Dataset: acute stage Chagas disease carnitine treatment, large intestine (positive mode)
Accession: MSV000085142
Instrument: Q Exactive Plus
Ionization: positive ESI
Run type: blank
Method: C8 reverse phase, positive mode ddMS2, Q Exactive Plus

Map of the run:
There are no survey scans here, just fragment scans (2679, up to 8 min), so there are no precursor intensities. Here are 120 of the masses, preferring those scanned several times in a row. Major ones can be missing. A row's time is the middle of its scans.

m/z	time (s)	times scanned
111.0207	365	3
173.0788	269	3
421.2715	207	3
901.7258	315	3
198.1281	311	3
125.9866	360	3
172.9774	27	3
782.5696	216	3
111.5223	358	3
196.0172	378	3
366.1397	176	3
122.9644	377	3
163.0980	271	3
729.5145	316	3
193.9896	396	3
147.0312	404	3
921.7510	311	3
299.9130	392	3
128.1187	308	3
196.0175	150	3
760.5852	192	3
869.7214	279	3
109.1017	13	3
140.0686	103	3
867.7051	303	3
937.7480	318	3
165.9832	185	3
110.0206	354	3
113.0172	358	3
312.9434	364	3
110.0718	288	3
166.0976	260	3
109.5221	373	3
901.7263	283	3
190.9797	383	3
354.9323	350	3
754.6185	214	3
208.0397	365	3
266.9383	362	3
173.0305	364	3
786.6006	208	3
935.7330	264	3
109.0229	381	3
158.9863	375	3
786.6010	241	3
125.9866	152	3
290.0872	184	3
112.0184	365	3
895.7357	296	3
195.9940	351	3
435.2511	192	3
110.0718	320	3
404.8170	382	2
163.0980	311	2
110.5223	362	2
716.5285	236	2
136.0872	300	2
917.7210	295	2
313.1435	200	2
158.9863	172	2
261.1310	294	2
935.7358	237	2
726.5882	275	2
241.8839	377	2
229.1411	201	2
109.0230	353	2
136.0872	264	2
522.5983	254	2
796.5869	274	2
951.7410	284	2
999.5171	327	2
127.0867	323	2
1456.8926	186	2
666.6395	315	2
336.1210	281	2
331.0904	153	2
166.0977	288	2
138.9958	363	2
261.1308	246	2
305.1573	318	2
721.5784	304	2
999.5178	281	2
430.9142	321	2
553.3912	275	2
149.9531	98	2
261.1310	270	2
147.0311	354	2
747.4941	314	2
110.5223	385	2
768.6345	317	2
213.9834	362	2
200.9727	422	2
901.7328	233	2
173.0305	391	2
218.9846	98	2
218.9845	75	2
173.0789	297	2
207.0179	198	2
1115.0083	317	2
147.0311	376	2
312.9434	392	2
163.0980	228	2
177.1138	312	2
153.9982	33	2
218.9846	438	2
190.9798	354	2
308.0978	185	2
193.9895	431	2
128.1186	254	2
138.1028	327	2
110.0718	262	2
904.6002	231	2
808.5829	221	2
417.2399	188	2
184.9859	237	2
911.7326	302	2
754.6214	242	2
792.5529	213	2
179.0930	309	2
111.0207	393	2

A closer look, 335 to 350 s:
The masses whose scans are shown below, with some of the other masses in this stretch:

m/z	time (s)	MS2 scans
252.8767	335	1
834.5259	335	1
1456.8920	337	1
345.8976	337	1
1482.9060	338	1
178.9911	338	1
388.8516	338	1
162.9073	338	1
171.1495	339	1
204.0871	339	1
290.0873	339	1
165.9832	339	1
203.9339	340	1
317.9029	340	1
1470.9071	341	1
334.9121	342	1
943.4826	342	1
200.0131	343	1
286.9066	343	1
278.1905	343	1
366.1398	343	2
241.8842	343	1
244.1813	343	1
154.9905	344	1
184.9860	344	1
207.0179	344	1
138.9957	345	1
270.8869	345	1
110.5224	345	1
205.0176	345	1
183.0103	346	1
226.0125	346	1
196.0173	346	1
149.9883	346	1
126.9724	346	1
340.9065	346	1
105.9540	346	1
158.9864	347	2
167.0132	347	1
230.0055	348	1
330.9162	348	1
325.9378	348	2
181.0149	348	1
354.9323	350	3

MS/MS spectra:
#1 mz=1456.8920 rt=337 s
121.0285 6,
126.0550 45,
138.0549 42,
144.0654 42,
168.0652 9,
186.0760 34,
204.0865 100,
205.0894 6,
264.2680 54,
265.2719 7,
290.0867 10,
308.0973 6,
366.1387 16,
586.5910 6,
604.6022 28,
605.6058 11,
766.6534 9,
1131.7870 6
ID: [M+H]+ of C71H129N3O27; a weak lead is CCCCCCCCCCCCCC=CC(O)C(COC1OC(CO)C(OC2OC(CO)C(OC3OC(CO)C(O)C(O)C3NC(C)=O)C(OC3(C(=O)O)CC(O)C(NC(=O)CO)C(C(O)C(O)CO)O3)C2O)C(O)C1O)NC(=O)CCCCCCCCCCCCCCCCCCCCC or something close to it.
Chance of each structure for C71H129N3O27 [M+H]+: 0.27 CCCCCCCCCCCCCC=CC(O)C(COC1OC(CO)C(OC2OC(CO)C(OC3OC(CO)C(O)C(O)C3NC(C)=O)C(OC3(C(=O)O)CC(O)C(NC(=O)CO)C(C(O)C(O)CO)O3)C2O)C(O)C1O)NC(=O)CCCCCCCCCCCCCCCCCCCCC | 0.73 other
Peak formulas, by exact mass: m/z 121.0285 C7H5O2+ | m/z 126.0550 C6H8NO2+ | m/z 138.0549 C7H8NO2+ | m/z 144.0654 C6H10NO3+ | m/z 168.0652 C8H10NO3+ | m/z 186.0760 C8H12NO4+ | m/z 204.0865 C8H14NO5+ | m/z 264.2680 C18H34N+ | m/z 290.0867 C11H16NO8+ | m/z 308.0973 C11H18NO9+ | m/z 366.1387 C14H24NO10+

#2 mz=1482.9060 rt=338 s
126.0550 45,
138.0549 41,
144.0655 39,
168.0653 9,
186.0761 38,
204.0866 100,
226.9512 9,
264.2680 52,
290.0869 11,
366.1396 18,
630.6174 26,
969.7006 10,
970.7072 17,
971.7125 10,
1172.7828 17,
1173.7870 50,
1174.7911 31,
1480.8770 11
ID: C73H132N3O27+; most likely C73H131N3O27 as [M+H]+. No structure assigned.
Peak formulas, by exact mass: m/z 126.0550 C6H8NO2+ | m/z 138.0549 C7H8NO2+ | m/z 144.0655 C6H10NO3+ | m/z 168.0653 C8H10NO3+ | m/z 186.0761 C8H12NO4+ | m/z 204.0866 C8H14NO5+ | m/z 264.2680 C18H34N+ | m/z 290.0869 C11H16NO8+ | m/z 366.1396 C14H24NO10+

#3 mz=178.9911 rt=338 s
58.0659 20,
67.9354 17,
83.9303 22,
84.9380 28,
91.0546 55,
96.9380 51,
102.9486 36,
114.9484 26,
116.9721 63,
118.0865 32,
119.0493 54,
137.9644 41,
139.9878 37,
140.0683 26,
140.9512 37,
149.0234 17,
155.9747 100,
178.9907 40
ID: Reads as inorganic or metal-containing ion.

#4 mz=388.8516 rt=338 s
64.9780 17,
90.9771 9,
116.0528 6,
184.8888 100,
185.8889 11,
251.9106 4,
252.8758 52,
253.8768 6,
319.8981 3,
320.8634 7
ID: Reads as inorganic or metal-containing ion.

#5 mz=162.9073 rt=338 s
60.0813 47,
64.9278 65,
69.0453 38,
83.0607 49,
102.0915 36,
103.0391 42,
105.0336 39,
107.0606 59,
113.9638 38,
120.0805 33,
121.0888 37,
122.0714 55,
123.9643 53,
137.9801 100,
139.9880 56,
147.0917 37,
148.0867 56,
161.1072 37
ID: No formula scored well. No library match.

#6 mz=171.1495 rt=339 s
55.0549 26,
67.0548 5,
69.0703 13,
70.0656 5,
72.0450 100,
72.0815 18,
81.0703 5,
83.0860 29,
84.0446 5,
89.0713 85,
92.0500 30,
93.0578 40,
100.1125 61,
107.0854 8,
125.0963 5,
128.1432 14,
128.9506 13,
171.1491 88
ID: C9H19N2O+; most likely C9H18N2O as [M+H]+. No structure assigned.
Peak formulas, by exact mass: m/z 55.0549 C4H7+ | m/z 67.0548 C5H7+ | m/z 69.0703 C5H9+ | m/z 70.0656 C4H8N+ | m/z 72.0450 C3H6NO+ (loss of C6H13N) | m/z 72.0815 C4H10N+ (loss of C5H9NO) | m/z 81.0703 C6H9+ (loss of C3H10N2O) | m/z 83.0860 C6H11+ (loss of C3H8N2O) | m/z 84.0446 C4H6NO+ (loss of C5H13N) | m/z 89.0713 C3H9N2O+ (loss of C6H10) | m/z 92.0500 C6H6N+ | m/z 93.0578 C6H7N+• | m/z 100.1125 C6H14N+ (loss of C3H5NO) | m/z 107.0854 C8H11+ | m/z 125.0963 C8H13O+ (loss of CH6N2) | m/z 128.1432 C8H18N+ (loss of HNCO) | m/z 171.1491 C9H19N2O+ (precursor)

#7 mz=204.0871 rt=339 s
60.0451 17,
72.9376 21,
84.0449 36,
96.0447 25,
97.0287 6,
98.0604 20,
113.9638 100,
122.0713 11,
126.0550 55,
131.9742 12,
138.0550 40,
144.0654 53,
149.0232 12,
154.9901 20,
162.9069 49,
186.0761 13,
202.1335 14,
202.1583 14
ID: Ion formula C8H14NO5+; adduct and structure open. May be an in-source fragment.
Peak formulas, by exact mass: m/z 60.0451 C2H6NO+ | m/z 84.0449 C4H6NO+ | m/z 96.0447 C5H6NO+ | m/z 97.0287 C5H5O2+ | m/z 98.0604 C5H8NO+ | m/z 126.0550 C6H8NO2+ (loss of C2H6O3) | m/z 138.0550 C7H8NO2+ | m/z 144.0654 C6H10NO3+ (loss of C2H4O2) | m/z 186.0761 C8H12NO4+ (loss of H2O)

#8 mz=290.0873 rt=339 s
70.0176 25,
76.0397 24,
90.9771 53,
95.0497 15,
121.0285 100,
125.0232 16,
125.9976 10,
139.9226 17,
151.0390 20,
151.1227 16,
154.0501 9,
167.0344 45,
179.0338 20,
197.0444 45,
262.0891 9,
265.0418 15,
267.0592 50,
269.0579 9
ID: C11H16NO8+; most likely C11H15NO8 as [M+H]+. No structure assigned.
Peak formulas, by exact mass: m/z 76.0397 C2H6NO2+ | m/z 95.0497 C6H7O+ | m/z 121.0285 C7H5O2+ | m/z 125.0232 C6H5O3+ | m/z 151.0390 C8H7O3+ | m/z 154.0501 C7H8NO3+ | m/z 167.0344 C8H7O4+ | m/z 179.0338 C9H7O4+ | m/z 197.0444 C9H9O5+ (loss of C2H7NO3)

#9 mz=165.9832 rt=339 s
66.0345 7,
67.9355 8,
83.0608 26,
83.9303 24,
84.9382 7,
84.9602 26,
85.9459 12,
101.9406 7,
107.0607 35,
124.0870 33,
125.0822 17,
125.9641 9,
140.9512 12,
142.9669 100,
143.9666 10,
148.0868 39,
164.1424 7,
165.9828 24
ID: No formula scored well. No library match.

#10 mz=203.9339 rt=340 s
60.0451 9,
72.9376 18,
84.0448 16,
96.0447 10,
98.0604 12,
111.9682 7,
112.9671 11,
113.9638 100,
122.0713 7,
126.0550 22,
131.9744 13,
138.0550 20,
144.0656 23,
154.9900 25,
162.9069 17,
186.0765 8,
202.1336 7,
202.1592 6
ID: No formula scored well. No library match.

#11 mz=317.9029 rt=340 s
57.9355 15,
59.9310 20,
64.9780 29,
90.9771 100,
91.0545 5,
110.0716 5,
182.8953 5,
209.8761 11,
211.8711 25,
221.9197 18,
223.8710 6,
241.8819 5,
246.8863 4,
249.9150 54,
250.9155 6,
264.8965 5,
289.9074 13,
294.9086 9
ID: Reads as inorganic or metal-containing ion.

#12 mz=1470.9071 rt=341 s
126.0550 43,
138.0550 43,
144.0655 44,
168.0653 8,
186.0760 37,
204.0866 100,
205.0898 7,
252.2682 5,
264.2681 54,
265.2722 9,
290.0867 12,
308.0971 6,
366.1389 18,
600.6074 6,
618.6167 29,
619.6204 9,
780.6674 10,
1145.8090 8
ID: By mass alone: 144.0655 C6H10NO3+, 138.0550 C7H8NO2+, 126.0550 C6H8NO2+. No formula scored well. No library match.

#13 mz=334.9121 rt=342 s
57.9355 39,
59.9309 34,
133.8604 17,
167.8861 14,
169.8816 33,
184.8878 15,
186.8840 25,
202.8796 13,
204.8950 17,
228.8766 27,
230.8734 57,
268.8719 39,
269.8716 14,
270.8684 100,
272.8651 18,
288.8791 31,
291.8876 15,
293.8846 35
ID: Reads as inorganic or metal-containing ion.

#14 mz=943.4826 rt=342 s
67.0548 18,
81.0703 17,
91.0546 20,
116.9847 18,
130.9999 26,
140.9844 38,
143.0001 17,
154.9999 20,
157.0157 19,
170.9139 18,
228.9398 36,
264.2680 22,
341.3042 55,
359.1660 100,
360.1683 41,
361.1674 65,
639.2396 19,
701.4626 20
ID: By mass alone: 91.0546 C7H7+, 81.0703 C6H9+, 67.0548 C5H7+. No formula scored well. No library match.

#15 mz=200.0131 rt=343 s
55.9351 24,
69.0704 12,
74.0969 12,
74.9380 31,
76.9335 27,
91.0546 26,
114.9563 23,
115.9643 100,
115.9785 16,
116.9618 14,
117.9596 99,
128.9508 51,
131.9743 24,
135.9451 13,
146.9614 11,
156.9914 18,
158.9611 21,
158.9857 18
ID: Reads as inorganic or metal-containing ion.

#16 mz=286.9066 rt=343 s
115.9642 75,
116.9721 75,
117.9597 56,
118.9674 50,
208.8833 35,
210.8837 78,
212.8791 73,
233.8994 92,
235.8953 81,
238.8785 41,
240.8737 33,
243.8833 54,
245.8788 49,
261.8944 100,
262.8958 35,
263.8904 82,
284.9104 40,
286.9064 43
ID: Reads as inorganic or metal-containing ion.

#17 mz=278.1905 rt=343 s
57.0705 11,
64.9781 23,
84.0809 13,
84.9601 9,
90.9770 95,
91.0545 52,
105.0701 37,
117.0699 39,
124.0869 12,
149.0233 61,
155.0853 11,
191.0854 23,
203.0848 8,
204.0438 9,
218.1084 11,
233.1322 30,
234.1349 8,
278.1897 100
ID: Ion formula C20H24N+; adduct and structure open. Likely class: Dibenzocycloheptenes.
Peak formulas, by exact mass: m/z 57.0705 C4H9+ | m/z 84.0809 C5H10N+ | m/z 91.0545 C7H7+ | m/z 105.0701 C8H9+ | m/z 117.0699 C9H9+ | m/z 155.0853 C12H11+ | m/z 191.0854 C15H11+ (loss of C5H13N) | m/z 233.1322 C18H17+ (loss of C2H7N) | m/z 278.1897 C20H24N+ (precursor)

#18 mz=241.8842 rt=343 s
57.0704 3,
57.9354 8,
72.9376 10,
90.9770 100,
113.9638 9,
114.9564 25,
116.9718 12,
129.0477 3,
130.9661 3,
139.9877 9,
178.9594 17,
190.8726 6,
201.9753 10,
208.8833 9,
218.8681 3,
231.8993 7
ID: Reads as inorganic or metal-containing ion.

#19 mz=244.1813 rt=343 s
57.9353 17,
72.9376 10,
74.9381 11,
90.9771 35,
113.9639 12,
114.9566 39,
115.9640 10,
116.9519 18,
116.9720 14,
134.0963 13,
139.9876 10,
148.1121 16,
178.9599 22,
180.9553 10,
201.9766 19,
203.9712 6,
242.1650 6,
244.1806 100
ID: By mass alone: 148.1121 C10H14N+, 134.0963 C9H12N+. No formula scored well. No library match.

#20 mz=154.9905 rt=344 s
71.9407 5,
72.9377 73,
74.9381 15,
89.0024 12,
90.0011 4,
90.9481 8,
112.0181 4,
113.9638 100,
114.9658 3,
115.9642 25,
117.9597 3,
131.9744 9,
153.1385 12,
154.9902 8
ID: Reads as inorganic or metal-containing ion.

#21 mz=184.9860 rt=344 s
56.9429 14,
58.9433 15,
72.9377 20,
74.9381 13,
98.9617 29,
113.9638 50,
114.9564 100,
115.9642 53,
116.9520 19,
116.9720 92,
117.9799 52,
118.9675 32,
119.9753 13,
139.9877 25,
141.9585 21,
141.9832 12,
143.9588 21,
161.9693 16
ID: Reads as inorganic or metal-containing ion.

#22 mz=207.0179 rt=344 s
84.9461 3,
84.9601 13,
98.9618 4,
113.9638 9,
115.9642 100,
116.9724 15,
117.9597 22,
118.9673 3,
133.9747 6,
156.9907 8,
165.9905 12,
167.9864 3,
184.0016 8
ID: Reads as inorganic or metal-containing ion.

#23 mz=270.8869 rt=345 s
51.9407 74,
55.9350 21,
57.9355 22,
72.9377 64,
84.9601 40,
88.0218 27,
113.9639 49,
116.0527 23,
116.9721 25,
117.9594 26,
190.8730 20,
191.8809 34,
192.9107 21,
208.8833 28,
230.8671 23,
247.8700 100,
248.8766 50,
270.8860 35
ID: Reads as inorganic or metal-containing ion.

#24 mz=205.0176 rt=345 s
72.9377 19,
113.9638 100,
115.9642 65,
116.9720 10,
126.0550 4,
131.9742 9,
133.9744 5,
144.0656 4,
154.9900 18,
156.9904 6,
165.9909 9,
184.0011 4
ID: Reads as inorganic or metal-containing ion.

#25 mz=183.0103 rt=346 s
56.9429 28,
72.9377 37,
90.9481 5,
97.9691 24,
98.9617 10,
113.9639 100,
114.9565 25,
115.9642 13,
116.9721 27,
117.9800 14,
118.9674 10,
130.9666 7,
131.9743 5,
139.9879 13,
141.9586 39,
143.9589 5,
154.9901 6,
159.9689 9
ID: Reads as inorganic or metal-containing ion.

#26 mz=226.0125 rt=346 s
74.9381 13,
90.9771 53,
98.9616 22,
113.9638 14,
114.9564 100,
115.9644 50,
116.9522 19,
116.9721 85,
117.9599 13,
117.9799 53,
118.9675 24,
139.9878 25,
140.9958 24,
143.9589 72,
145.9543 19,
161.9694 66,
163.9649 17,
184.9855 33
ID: Reads as inorganic or metal-containing ion.

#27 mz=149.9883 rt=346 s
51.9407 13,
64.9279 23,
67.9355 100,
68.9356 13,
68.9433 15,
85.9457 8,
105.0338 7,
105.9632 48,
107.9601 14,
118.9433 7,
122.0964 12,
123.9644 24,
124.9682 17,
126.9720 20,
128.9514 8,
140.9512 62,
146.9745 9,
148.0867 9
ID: Reads as inorganic or metal-containing ion. This scan alone may not settle the call.

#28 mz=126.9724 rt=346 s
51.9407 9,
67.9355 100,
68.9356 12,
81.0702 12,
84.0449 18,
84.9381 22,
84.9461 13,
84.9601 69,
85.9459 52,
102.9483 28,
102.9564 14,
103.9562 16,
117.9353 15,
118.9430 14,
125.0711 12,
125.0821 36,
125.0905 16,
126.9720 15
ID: Reads as inorganic or metal-containing ion.

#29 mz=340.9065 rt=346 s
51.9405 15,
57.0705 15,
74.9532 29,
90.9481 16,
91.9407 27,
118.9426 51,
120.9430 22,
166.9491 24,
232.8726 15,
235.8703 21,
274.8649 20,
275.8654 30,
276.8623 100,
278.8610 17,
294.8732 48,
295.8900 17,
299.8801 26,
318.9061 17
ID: Reads as inorganic or metal-containing ion.

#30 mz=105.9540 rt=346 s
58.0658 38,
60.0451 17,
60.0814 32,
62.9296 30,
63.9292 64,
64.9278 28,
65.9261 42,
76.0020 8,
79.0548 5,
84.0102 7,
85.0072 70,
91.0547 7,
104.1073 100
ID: Reads as inorganic or metal-containing ion. This scan alone may not settle the call.

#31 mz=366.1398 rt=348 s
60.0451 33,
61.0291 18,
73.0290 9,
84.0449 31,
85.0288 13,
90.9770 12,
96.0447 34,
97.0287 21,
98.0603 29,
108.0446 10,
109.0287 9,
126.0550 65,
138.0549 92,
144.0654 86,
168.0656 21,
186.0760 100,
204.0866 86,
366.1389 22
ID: Ion formula C14H24NO10+; adduct and structure open.
Peak formulas, by exact mass: m/z 60.0451 C2H6NO+ | m/z 61.0291 C2H5O2+ | m/z 73.0290 C3H5O2+ | m/z 84.0449 C4H6NO+ | m/z 85.0288 C4H5O2+ | m/z 96.0447 C5H6NO+ | m/z 97.0287 C5H5O2+ | m/z 98.0603 C5H8NO+ | m/z 108.0446 C6H6NO+ | m/z 109.0287 C6H5O2+ | m/z 126.0550 C6H8NO2+ | m/z 138.0549 C7H8NO2+ | m/z 144.0654 C6H10NO3+ | m/z 168.0656 C8H10NO3+ | m/z 186.0760 C8H12NO4+ | m/z 204.0866 C8H14NO5+ | m/z 366.1389 C14H24NO10+ (precursor)

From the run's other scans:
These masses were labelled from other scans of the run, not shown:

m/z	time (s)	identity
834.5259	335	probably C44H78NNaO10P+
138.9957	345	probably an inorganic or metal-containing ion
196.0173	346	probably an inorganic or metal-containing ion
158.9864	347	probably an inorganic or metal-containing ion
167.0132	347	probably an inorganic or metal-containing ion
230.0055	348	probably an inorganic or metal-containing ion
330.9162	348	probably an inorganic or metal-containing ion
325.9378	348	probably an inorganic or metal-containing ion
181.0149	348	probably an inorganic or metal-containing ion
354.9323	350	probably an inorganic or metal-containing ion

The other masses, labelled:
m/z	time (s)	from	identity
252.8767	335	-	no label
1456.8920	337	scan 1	tentatively CCCCCCCCCCCCCC=CC(O)C(COC1OC(CO)C(OC2OC(CO)C(OC3OC(CO)C(O)C(O)C3NC(C)=O)C(OC3(C(=O)O)CC(O)C(NC(=O)CO)C(C(O)C(O)CO)O3)C2O)C(O)C1O)NC(=O)CCCCCCCCCCCCCCCCCCCCC or an isomer, C71H129N3O27 [M+H]+
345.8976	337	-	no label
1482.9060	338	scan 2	probably C73H131N3O27 [M+H]+
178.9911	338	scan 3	probably an inorganic or metal-containing ion
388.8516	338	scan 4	probably an inorganic or metal-containing ion
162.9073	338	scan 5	no label
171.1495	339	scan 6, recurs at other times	probably C9H18N2O [M+H]+ (perhaps background, or a peak's tail)
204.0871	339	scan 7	C8H14NO5+
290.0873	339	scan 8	probably C11H15NO8 [M+H]+
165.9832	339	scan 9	no label
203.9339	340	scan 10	no label
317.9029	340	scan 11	probably an inorganic or metal-containing ion
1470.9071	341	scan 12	no label
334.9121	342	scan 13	probably an inorganic or metal-containing ion
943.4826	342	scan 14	no label
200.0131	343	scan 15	probably an inorganic or metal-containing ion
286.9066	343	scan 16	probably an inorganic or metal-containing ion
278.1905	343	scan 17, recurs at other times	C20H24N+ (perhaps background, or a peak's tail)
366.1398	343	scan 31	C14H24NO10+
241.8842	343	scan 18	probably an inorganic or metal-containing ion
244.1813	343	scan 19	no label
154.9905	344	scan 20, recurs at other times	probably an inorganic or metal-containing ion (perhaps background, or a peak's tail)
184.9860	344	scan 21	probably an inorganic or metal-containing ion
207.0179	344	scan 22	probably an inorganic or metal-containing ion
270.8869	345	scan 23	probably an inorganic or metal-containing ion
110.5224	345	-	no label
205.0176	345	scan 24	probably an inorganic or metal-containing ion
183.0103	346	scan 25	probably an inorganic or metal-containing ion
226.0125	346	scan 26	probably an inorganic or metal-containing ion
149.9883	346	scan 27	probably an inorganic or metal-containing ion
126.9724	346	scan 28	probably an inorganic or metal-containing ion
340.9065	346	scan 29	probably an inorganic or metal-containing ion
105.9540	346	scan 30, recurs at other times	probably an inorganic or metal-containing ion (perhaps background, or a peak's tail)